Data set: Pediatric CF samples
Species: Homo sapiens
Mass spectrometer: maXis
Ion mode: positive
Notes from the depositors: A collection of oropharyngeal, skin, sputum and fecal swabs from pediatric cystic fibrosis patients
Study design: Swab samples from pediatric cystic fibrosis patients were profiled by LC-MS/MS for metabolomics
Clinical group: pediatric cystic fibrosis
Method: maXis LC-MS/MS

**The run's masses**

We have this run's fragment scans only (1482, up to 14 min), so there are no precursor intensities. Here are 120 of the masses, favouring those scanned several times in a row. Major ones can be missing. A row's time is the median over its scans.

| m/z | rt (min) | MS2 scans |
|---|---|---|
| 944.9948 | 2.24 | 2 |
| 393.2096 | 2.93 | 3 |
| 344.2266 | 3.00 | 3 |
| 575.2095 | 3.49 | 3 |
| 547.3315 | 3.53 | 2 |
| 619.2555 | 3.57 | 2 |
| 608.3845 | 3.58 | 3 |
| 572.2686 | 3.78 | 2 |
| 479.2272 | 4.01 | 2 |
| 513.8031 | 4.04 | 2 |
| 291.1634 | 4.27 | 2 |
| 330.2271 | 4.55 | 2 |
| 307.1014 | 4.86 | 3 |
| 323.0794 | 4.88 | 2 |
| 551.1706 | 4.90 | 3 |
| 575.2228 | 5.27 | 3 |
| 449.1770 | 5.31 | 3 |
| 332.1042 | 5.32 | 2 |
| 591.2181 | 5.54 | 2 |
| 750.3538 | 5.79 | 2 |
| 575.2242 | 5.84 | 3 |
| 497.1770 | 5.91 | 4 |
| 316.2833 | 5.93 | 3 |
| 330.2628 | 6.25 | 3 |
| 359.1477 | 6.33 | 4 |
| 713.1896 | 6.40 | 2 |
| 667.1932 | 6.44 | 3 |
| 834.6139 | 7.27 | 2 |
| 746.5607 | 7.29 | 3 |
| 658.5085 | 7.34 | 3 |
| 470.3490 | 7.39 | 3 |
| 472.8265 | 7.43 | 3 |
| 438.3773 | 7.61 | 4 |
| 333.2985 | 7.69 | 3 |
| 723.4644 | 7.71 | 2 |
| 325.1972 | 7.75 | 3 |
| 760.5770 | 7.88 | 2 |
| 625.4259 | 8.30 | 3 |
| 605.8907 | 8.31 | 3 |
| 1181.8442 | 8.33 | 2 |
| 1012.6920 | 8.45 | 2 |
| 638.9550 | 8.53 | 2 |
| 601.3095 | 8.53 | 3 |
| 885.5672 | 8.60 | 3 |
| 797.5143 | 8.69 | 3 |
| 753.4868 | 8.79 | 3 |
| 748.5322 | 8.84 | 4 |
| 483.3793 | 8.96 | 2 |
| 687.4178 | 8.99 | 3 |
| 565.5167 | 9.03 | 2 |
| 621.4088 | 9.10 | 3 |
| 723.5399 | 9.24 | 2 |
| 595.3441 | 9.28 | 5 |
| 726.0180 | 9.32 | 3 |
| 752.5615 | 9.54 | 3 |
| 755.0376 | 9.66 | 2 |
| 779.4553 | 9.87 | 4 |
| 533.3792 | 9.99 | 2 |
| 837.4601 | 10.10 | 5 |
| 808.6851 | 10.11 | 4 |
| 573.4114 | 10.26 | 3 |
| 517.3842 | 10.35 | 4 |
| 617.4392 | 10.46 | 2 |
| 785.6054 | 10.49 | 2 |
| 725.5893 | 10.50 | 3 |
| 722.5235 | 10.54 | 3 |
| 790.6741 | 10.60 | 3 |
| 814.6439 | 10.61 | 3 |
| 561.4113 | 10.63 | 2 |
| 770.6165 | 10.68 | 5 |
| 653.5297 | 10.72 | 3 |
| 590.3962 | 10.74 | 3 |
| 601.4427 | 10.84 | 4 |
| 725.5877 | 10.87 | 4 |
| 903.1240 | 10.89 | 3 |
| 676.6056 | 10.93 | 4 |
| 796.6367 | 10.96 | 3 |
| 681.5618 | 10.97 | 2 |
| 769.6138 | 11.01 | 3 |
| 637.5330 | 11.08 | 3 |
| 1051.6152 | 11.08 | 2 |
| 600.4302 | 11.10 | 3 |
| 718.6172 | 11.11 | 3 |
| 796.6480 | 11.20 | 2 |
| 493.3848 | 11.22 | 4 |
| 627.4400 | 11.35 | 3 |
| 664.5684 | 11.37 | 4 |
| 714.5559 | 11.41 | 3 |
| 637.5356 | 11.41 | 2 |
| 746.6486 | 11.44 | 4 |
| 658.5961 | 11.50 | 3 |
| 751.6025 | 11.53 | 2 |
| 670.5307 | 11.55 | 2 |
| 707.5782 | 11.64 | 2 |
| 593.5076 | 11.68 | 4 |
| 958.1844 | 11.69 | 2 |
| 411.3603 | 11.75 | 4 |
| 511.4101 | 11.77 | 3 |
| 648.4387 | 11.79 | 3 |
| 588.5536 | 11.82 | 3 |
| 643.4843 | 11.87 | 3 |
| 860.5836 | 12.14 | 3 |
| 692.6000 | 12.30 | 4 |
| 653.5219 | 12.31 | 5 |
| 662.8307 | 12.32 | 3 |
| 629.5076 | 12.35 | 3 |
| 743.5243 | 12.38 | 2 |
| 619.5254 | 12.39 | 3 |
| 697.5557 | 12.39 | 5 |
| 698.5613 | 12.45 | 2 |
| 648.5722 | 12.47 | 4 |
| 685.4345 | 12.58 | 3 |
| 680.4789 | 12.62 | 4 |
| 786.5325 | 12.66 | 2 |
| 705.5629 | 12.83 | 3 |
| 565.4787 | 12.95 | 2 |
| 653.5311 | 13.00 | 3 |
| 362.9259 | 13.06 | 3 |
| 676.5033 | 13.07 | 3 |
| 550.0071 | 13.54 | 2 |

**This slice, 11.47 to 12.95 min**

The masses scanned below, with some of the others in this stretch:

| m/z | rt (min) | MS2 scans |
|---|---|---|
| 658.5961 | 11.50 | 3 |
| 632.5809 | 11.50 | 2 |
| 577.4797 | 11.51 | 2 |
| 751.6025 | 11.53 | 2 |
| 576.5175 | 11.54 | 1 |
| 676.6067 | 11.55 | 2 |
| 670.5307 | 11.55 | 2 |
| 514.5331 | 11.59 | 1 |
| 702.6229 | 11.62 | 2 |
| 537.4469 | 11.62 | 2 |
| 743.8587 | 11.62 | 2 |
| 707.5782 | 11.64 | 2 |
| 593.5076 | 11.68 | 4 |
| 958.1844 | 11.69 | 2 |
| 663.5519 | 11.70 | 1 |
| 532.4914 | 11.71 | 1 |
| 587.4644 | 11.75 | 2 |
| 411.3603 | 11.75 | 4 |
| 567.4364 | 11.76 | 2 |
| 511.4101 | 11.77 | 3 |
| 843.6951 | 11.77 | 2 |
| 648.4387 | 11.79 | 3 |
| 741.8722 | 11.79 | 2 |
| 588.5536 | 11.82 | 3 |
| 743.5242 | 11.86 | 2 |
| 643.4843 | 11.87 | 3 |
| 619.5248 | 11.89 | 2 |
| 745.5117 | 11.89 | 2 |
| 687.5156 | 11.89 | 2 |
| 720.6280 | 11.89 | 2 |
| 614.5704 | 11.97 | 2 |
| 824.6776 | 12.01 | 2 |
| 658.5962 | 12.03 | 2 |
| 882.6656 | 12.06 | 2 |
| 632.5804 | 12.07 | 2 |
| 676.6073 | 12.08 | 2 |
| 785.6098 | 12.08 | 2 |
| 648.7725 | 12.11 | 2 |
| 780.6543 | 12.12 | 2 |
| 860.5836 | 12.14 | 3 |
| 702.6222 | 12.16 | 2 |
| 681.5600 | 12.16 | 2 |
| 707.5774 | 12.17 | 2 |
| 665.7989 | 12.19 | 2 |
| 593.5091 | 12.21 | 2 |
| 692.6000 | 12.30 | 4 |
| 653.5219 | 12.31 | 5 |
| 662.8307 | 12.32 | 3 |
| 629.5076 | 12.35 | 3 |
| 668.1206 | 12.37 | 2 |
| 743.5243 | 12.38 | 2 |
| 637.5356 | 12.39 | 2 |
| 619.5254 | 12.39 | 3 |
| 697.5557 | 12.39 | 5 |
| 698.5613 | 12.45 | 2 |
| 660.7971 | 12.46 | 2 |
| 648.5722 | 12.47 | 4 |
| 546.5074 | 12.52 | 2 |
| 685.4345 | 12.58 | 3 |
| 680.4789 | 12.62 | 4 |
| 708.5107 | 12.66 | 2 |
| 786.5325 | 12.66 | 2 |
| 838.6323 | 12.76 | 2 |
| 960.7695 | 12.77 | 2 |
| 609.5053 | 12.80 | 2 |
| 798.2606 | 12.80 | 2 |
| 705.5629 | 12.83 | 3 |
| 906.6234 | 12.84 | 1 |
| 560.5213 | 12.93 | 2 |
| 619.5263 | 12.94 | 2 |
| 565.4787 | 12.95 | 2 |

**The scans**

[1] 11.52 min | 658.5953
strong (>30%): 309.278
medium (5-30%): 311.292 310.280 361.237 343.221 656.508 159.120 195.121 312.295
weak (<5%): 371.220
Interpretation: Ranked ion formulas (unconfirmed): C39H80NO6+, score 0.72. If right, neutral C39H76O6, [M+NH4]+. If C39H80NO6+: fragments: 311.292 C20H39O2+, 309.278 C20H37O2+. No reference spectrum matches.

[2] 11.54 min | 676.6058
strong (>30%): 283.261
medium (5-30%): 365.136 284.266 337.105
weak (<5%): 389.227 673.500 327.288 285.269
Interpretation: Likely CCCCCCCCCCCCCCCC(=O)OCCOCCOCCOCCOCCOCCCCCCCCCCCCC or a close isomer (C39H78O7, [M+NH4]+).
Fragment ions:
  m/z 283.261 C18H35O2+

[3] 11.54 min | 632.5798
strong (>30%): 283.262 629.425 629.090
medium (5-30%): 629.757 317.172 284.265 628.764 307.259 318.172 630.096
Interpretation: Best ion formula, uncertain: C37H78NO6+.

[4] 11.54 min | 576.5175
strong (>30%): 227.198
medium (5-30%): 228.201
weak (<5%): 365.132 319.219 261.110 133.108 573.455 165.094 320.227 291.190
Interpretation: Ion formula C33H70NO6+; adduct and structure open. This scan alone may not settle the call. Some main peaks are unassigned, so the spectrum may be mixed.

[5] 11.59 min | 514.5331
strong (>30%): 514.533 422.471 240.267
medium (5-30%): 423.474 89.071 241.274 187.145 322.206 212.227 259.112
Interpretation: Best ion formula, uncertain: C36H68N+. This scan alone may not settle the call.
Fragment ions:
  m/z 240.267 C16H34N+
  m/z 422.471 C29H60N+ (loss of C7H8)
  m/z 514.533 C36H68N+ precursor
Structure candidates for C36H68N [M]+, most likely first:
  benzyl-methyl-di(tetradecyl)azanium, CCCCCCCCCCCCCC[N+](C)(CCCCCCCCCCCCCC)Cc1ccccc1, p=0.25
  none of these, p=0.75

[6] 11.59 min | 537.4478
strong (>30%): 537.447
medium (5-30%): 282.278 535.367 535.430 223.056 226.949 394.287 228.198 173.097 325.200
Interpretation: Ion formula C31H62NaO5+; adduct and structure open. Another ion of the same compound would help confirm this.

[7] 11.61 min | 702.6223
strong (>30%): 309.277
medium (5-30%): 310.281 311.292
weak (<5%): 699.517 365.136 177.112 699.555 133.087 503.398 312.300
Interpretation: Best ion formula, uncertain: C41H84NO7+.
Fragment ions:
  m/z 309.277 C20H37O2+
  m/z 311.292 C20H39O2+

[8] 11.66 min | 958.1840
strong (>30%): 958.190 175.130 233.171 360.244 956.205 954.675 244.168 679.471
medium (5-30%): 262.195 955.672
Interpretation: No confident formula. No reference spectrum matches.

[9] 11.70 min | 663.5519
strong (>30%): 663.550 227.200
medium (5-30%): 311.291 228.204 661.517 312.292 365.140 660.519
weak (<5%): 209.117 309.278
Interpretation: Best ion formula, uncertain: C41H75O6+. This scan alone may not settle the call.
Fragment ions:
  m/z 209.117 C12H17O3+
  m/z 227.200 C14H27O2+
  m/z 309.278 C20H37O2+
  m/z 663.550 C41H75O6+ precursor

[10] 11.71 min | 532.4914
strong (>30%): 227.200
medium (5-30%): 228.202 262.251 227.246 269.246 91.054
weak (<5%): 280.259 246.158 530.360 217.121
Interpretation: Likely formula C31H62O5 ([M+NH4]+, ion C31H66NO5+). This scan alone may not settle the call.
Fragment ions:
  m/z 91.054 C7H7+
  m/z 227.200 C14H27O2+
  m/z 269.246 C17H33O2+
Structure candidates for C31H62O5 [M+NH4]+, most likely first:
  2-[2-(2-tridecoxyethoxy)ethoxy]ethyl dodecanoate, CCCCCCCCCCCCCOCCOCCOCCOC(=O)CCCCCCCCCCC, p=0.44
  none of these, p=0.56

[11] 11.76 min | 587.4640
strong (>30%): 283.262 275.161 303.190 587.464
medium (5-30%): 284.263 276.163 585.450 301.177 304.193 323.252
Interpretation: Ion formula C37H63O5+; adduct and structure open. This scan alone may not settle the call.

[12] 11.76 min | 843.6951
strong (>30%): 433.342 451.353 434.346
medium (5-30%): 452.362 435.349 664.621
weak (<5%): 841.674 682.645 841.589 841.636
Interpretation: Best ion formula, uncertain: C58H92NaO2+.
Fragment ions:
  m/z 433.342 C29H46NaO+
  m/z 451.353 C29H48NaO2+

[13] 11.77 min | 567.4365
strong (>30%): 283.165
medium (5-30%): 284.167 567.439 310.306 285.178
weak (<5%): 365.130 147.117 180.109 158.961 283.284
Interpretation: Best ion formula, uncertain: C37H59O4+. This scan alone may not settle the call. Some main peaks are unassigned, so the spectrum may be mixed.

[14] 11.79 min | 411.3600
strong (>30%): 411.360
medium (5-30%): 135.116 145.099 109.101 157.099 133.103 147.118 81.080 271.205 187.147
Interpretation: Ion formula C29H47O+; adduct and structure open.

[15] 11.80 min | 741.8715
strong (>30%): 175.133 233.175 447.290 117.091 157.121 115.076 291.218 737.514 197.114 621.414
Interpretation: Low-mass fragments fit 117.091 C6H13O2+, 115.076 C6H11O2+. No confident formula. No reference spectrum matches.

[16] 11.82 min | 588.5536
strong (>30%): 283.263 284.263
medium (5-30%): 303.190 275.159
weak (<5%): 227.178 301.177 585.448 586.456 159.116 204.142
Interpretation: Likely formula C35H70O5 ([M+NH4]+, ion C35H74NO5+).
Fragment ions:
  m/z 227.178 C17H23+
  m/z 283.263 C18H35O2+
Structure candidates for C35H70O5 [M+NH4]+, most likely first:
  2-[2-(2-tridecoxyethoxy)ethoxy]ethyl hexadecanoate, CCCCCCCCCCCCCCCC(=O)OCCOCCOCCOCCCCCCCCCCCCC, p=0.52
  none of these, p=0.48

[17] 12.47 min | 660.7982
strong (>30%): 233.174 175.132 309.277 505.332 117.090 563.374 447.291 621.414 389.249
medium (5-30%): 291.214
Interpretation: No confident formula. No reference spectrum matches.

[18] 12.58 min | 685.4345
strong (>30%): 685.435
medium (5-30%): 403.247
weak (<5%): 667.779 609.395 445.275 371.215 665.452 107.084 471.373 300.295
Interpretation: Best ion formula, uncertain: C42H63NaO4P+. Another ion of the same compound would help confirm this.

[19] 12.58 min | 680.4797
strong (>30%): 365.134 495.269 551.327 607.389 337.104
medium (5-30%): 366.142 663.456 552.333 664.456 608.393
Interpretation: Best ion formula, uncertain: C42H67NO4P+. This scan alone may not settle the call.

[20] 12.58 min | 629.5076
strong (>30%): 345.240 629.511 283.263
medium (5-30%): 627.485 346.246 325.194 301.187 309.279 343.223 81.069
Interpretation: Ranked ion formulas (unconfirmed): C35H69N2O7+, score 0.31. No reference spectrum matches.

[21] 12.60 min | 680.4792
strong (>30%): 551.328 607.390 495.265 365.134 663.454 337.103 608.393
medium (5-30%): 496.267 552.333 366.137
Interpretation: [M+NH4]+ of C42H63O4P, probably Tris(2,4-di-tert-butylphenyl)phosphate, CC(C)(C)c1ccc(OP(=O)(Oc2ccc(C(C)(C)C)cc2C(C)(C)C)Oc2ccc(C(C)(C)C)cc2C(C)(C)C)c(C(C)(C)C)c1. Likely class: Organic phosphoric acids and derivatives. This scan alone may not settle the call.
Fragment ions:
  m/z 495.265 C30H40O4P+
  m/z 551.328 C34H48O4P+
  m/z 607.390 C38H56O4P+ (loss of C4H11N)
  m/z 663.454 C42H64O4P+ (loss of NH3)
Structure candidates for C42H63O4P [M+NH4]+, most likely first:
  Tris(2,4-di-tert-butylphenyl)phosphate, CC(C)(C)c1ccc(OP(=O)(Oc2ccc(C(C)(C)C)cc2C(C)(C)C)Oc2ccc(C(C)(C)C)cc2C(C)(C)C)c(C(C)(C)C)c1, p=0.75
  none of these, p=0.25

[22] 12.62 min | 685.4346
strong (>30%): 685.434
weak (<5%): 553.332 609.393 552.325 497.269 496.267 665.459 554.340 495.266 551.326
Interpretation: Appears at about the same time as scan 21, and the two masses fit one molecule, C42H63O4P, as [M+NH4]+ there and [M+Na]+ here. That would make the ion C42H63NaO4P+.

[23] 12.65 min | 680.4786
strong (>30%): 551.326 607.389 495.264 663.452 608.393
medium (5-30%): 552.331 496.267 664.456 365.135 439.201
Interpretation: [M+NH4]+ of C42H63O4P, probably Tris(2,4-di-tert-butylphenyl)phosphate, CC(C)(C)c1ccc(OP(=O)(Oc2ccc(C(C)(C)C)cc2C(C)(C)C)Oc2ccc(C(C)(C)C)cc2C(C)(C)C)c(C(C)(C)C)c1. Likely class: Organic phosphoric acids and derivatives.
Fragment ions:
  m/z 439.201 C26H32O4P+
  m/z 495.264 C30H40O4P+
  m/z 551.326 C34H48O4P+
  m/z 607.389 C38H56O4P+ (loss of C4H11N)
  m/z 663.452 C42H64O4P+ (loss of NH3)
Structure candidates for C42H63O4P [M+NH4]+, most likely first:
  Tris(2,4-di-tert-butylphenyl)phosphate, CC(C)(C)c1ccc(OP(=O)(Oc2ccc(C(C)(C)C)cc2C(C)(C)C)Oc2ccc(C(C)(C)C)cc2C(C)(C)C)c(C(C)(C)C)c1, p=0.80
  none of these, p=0.20

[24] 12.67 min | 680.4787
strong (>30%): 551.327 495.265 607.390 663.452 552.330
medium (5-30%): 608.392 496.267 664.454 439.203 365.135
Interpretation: [M+NH4]+ of C42H63O4P, probably Tris(2,4-di-tert-butylphenyl)phosphate, CC(C)(C)c1ccc(OP(=O)(Oc2ccc(C(C)(C)C)cc2C(C)(C)C)Oc2ccc(C(C)(C)C)cc2C(C)(C)C)c(C(C)(C)C)c1. Likely class: Organic phosphoric acids and derivatives.
Fragment ions:
  m/z 439.203 C26H32O4P+
  m/z 495.265 C30H40O4P+
  m/z 551.327 C34H48O4P+
  m/z 607.390 C38H56O4P+ (loss of C4H11N)
  m/z 663.452 C42H64O4P+ (loss of NH3)
Structure candidates for C42H63O4P [M+NH4]+, most likely first:
  Tris(2,4-di-tert-butylphenyl)phosphate, CC(C)(C)c1ccc(OP(=O)(Oc2ccc(C(C)(C)C)cc2C(C)(C)C)Oc2ccc(C(C)(C)C)cc2C(C)(C)C)c(C(C)(C)C)c1, p=0.80
  none of these, p=0.20

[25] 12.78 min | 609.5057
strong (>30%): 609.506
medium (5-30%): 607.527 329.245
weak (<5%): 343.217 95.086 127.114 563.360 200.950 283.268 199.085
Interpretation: Best ion formula, uncertain: C37H69O6+. This scan alone may not settle the call.

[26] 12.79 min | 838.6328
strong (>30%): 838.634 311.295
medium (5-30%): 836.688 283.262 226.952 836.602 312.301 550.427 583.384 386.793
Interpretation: Probably HexCer 40:1;O4, C46H89NO10, as [M+Na]+. Another ion of the same compound would help confirm this.
Fragment ions:
  m/z 283.262 C18H35O2+
  m/z 311.295 C20H39O2+
  m/z 550.427 C29H60NO8+
  m/z 838.634 C46H89NNaO10+ precursor

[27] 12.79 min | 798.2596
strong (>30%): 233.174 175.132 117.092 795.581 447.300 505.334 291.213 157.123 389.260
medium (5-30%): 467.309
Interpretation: Low-mass fragments fit 157.123 C9H17O2+. No confident formula. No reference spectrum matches.

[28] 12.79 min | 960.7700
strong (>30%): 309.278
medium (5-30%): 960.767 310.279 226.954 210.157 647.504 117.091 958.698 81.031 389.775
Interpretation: Low-mass fragments fit 117.091 C6H13O2+. No confident formula. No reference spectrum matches.

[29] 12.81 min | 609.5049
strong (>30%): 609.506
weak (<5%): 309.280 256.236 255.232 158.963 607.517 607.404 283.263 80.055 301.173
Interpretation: Best ion formula, uncertain: C37H69O6+. This scan alone may not settle the call.

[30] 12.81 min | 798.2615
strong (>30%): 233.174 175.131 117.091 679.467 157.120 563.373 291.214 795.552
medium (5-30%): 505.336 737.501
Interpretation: Low-mass fragments fit 117.091 C6H13O2+. No confident formula. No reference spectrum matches.

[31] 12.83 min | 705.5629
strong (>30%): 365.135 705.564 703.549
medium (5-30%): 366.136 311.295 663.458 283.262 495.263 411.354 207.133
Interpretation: No confident formula. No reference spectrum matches.

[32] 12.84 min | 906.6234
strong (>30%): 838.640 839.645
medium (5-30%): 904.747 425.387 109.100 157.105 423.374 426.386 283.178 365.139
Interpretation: Low-mass fragments fit 109.100 C8H13+. No confident formula. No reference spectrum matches.

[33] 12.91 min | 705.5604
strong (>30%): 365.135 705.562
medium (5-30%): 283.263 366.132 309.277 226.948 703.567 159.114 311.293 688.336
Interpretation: Best ion formula, uncertain: C41H78NaO7+. Another ion of the same compound would help confirm this.

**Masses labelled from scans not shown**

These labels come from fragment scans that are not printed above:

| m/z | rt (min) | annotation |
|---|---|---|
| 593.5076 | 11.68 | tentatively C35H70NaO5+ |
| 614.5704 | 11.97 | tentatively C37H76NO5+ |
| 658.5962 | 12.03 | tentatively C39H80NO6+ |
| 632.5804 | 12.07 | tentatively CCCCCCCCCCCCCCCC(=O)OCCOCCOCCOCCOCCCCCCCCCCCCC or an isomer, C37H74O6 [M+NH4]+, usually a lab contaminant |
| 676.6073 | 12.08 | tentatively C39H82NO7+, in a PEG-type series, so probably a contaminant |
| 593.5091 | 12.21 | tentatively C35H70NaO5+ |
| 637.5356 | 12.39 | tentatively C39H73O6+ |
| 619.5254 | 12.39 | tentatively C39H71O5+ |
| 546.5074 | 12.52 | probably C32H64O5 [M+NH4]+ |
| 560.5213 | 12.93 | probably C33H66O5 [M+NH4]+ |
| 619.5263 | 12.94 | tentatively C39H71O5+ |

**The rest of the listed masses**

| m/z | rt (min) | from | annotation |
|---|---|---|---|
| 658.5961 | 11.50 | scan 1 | unknown |
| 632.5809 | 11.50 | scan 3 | tentatively C37H78NO6+, in a PEG-type series, so probably a contaminant |
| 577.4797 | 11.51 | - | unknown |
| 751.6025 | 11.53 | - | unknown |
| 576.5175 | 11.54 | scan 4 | probably C33H70NO6+ (the spectrum may be mixed) |
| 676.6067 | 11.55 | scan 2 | likely CCCCCCCCCCCCCCCC(=O)OCCOCCOCCOCCOCCOCCCCCCCCCCCCC or an isomer, C39H78O7 [M+NH4]+, usually a lab contaminant |
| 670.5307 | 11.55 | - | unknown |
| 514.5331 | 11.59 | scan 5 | tentatively C36H68N+ |
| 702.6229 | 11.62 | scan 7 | tentatively C41H84NO7+ |
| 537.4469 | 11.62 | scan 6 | probably C31H62NaO5+ |
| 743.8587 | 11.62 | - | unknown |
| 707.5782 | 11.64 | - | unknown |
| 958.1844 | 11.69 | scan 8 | unknown |
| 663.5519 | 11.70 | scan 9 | tentatively C41H75O6+ |
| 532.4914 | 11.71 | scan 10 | probably C31H62O5 [M+NH4]+ |
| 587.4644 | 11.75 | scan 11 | probably C37H63O5+ |
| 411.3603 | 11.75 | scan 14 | probably C29H47O+ |
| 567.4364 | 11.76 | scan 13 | tentatively C37H59O4+ (the spectrum may be mixed) |
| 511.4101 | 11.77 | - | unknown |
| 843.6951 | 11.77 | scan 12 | tentatively C58H92NaO2+ |
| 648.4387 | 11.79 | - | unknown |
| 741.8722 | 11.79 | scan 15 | unknown |
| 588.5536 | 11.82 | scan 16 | probably C35H70O5 [M+NH4]+, in a PEG-type series, so probably a contaminant |
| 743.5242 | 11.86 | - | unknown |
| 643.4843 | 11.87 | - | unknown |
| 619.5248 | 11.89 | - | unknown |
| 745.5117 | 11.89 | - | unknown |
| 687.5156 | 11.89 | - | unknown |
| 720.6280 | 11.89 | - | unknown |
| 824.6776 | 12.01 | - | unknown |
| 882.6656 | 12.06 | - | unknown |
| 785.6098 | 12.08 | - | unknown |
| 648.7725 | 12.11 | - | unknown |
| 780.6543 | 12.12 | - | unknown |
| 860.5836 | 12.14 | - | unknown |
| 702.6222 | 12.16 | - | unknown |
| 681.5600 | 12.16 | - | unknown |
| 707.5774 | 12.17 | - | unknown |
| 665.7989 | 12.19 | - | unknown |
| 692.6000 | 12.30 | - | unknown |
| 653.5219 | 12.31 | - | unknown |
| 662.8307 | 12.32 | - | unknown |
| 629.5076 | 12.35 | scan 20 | unknown |
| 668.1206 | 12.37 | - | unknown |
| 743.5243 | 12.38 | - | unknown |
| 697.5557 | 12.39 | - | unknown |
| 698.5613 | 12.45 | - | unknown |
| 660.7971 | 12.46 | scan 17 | unknown |
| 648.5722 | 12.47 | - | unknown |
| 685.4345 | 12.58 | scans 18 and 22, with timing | probably [M+Na]+ of the molecule that gives 680.4789 (likely Tris(2,4-di-tert-butylphenyl)phosphate), usually a lab contaminant |
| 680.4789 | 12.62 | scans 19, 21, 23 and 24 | likely Tris(2,4-di-tert-butylphenyl)phosphate, C42H63O4P [M+NH4]+, usually a lab contaminant |
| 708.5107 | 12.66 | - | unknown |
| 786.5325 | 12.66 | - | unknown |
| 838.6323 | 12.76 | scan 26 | likely HexCer 40:1;O4, C46H89NO10 [M+Na]+ |
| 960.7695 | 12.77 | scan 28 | unknown |
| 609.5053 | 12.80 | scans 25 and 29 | tentatively C37H69O6+ |
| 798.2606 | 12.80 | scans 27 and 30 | unknown |
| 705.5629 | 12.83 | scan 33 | tentatively C41H78NaO7+ |
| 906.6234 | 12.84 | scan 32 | unknown |
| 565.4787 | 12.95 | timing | probably [M+Na]+ of the molecule that gives 560.5213 (C33H66O5) |

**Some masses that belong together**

- At 12.62 min, 2 masses probably come from one molecule, likely Tris(2,4-di-tert-butylphenyl)phosphate (C42H63O4P), usually a lab contaminant: 680.4789 [M+NH4]+ and 685.4345 [M+Na]+.
- At 12.93 min, 2 masses probably come from one molecule, C33H66O5: 560.5213 [M+NH4]+ and 565.4787 [M+Na]+.